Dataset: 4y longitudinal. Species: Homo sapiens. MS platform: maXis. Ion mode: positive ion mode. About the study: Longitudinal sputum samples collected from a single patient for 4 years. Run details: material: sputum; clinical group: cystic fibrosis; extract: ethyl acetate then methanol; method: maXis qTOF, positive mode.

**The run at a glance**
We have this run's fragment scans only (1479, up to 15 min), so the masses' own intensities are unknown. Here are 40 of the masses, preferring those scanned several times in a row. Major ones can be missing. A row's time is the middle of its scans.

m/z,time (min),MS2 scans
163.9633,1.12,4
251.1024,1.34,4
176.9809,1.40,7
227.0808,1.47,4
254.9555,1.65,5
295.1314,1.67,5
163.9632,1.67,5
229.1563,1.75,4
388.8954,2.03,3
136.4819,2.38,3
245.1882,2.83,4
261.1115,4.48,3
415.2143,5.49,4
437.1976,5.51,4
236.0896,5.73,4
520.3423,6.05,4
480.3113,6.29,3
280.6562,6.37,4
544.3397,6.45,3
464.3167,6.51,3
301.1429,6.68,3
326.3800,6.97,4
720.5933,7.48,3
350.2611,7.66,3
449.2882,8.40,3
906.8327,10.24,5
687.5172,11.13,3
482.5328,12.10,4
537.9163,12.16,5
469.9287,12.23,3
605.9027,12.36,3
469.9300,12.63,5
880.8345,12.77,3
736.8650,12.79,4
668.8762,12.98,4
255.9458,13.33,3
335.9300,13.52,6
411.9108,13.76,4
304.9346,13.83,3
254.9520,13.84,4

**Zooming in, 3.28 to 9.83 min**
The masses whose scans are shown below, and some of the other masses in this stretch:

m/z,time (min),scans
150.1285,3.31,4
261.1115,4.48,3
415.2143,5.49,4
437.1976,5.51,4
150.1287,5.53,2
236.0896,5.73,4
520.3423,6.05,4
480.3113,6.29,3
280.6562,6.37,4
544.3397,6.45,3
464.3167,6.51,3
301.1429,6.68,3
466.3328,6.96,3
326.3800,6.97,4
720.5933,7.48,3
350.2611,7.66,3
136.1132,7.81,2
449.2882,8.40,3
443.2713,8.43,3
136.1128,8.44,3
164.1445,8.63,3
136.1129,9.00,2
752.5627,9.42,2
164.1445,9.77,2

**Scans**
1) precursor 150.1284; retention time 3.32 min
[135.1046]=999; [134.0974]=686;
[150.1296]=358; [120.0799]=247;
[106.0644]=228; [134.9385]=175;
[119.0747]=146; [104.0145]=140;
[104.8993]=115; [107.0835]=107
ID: Ion formula C10H16N+; adduct and structure open. (p = 1.00)

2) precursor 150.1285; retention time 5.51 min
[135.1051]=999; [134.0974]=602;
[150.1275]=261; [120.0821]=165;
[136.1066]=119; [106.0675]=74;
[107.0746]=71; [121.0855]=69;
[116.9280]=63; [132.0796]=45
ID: Ion formula C10H16N+; adduct and structure open. (p = 1.00)

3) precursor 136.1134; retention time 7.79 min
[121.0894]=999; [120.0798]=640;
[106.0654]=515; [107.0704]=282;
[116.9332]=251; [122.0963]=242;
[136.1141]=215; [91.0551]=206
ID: Ion formula C9H14N+; adduct and structure open. (p = 1.00) Class: Pyridines and derivatives.

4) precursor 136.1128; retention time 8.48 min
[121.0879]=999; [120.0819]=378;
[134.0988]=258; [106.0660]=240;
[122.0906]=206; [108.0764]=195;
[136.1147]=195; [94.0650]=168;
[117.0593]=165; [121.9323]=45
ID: Ion formula C9H14N+; adduct and structure open. (p = 1.00) Class: Pyridines and derivatives.

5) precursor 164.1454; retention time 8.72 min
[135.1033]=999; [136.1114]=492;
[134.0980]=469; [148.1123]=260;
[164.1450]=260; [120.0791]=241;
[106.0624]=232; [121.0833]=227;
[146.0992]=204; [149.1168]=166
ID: C11H18N+; most likely C11H17N as [M+H]+. No structure assigned. (p = 0.97)

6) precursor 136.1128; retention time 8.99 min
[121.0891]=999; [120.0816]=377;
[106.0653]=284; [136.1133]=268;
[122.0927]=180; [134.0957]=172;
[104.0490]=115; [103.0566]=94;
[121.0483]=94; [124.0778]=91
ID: Ion formula C9H14N+; adduct and structure open. (p = 1.00) Class: Pyridines and derivatives.

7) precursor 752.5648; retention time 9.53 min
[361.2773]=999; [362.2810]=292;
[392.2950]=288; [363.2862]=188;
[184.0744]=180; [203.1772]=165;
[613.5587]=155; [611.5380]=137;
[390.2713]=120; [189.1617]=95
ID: Ion formula C43H79NO7P+; adduct and structure open. (p = 0.95)

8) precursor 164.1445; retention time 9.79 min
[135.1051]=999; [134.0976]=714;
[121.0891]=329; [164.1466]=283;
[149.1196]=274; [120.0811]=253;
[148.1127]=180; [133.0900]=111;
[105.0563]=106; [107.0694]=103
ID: C11H18N+; most likely C11H17N as [M+H]+. No structure assigned. (p = 0.98) Class: Pyridines and derivatives.

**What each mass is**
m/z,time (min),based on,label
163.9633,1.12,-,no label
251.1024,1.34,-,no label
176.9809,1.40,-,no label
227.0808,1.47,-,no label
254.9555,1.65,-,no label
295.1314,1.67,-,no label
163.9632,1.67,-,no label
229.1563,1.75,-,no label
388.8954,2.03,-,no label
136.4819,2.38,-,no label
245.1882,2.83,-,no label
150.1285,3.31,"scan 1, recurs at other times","C10H16N+ (perhaps background, or a peak's tail)"
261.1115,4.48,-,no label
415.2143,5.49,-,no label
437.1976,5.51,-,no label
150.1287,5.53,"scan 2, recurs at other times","C10H16N+ (perhaps background, or a peak's tail)"
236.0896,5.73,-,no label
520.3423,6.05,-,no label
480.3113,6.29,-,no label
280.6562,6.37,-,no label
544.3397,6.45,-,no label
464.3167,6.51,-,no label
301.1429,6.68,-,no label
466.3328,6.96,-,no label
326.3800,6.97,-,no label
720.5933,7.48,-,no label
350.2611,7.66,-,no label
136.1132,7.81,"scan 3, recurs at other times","C9H14N+ (perhaps background, or a peak's tail)"
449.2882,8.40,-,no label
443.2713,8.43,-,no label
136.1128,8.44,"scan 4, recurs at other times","C9H14N+ (perhaps background, or a peak's tail)"
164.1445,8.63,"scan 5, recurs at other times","probably C11H17N [M+H]+ (perhaps background, or a peak's tail)"
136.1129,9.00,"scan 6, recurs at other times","C9H14N+ (perhaps background, or a peak's tail)"
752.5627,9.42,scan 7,C43H79NO7P+
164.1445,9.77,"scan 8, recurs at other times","probably C11H17N [M+H]+ (perhaps background, or a peak's tail)"
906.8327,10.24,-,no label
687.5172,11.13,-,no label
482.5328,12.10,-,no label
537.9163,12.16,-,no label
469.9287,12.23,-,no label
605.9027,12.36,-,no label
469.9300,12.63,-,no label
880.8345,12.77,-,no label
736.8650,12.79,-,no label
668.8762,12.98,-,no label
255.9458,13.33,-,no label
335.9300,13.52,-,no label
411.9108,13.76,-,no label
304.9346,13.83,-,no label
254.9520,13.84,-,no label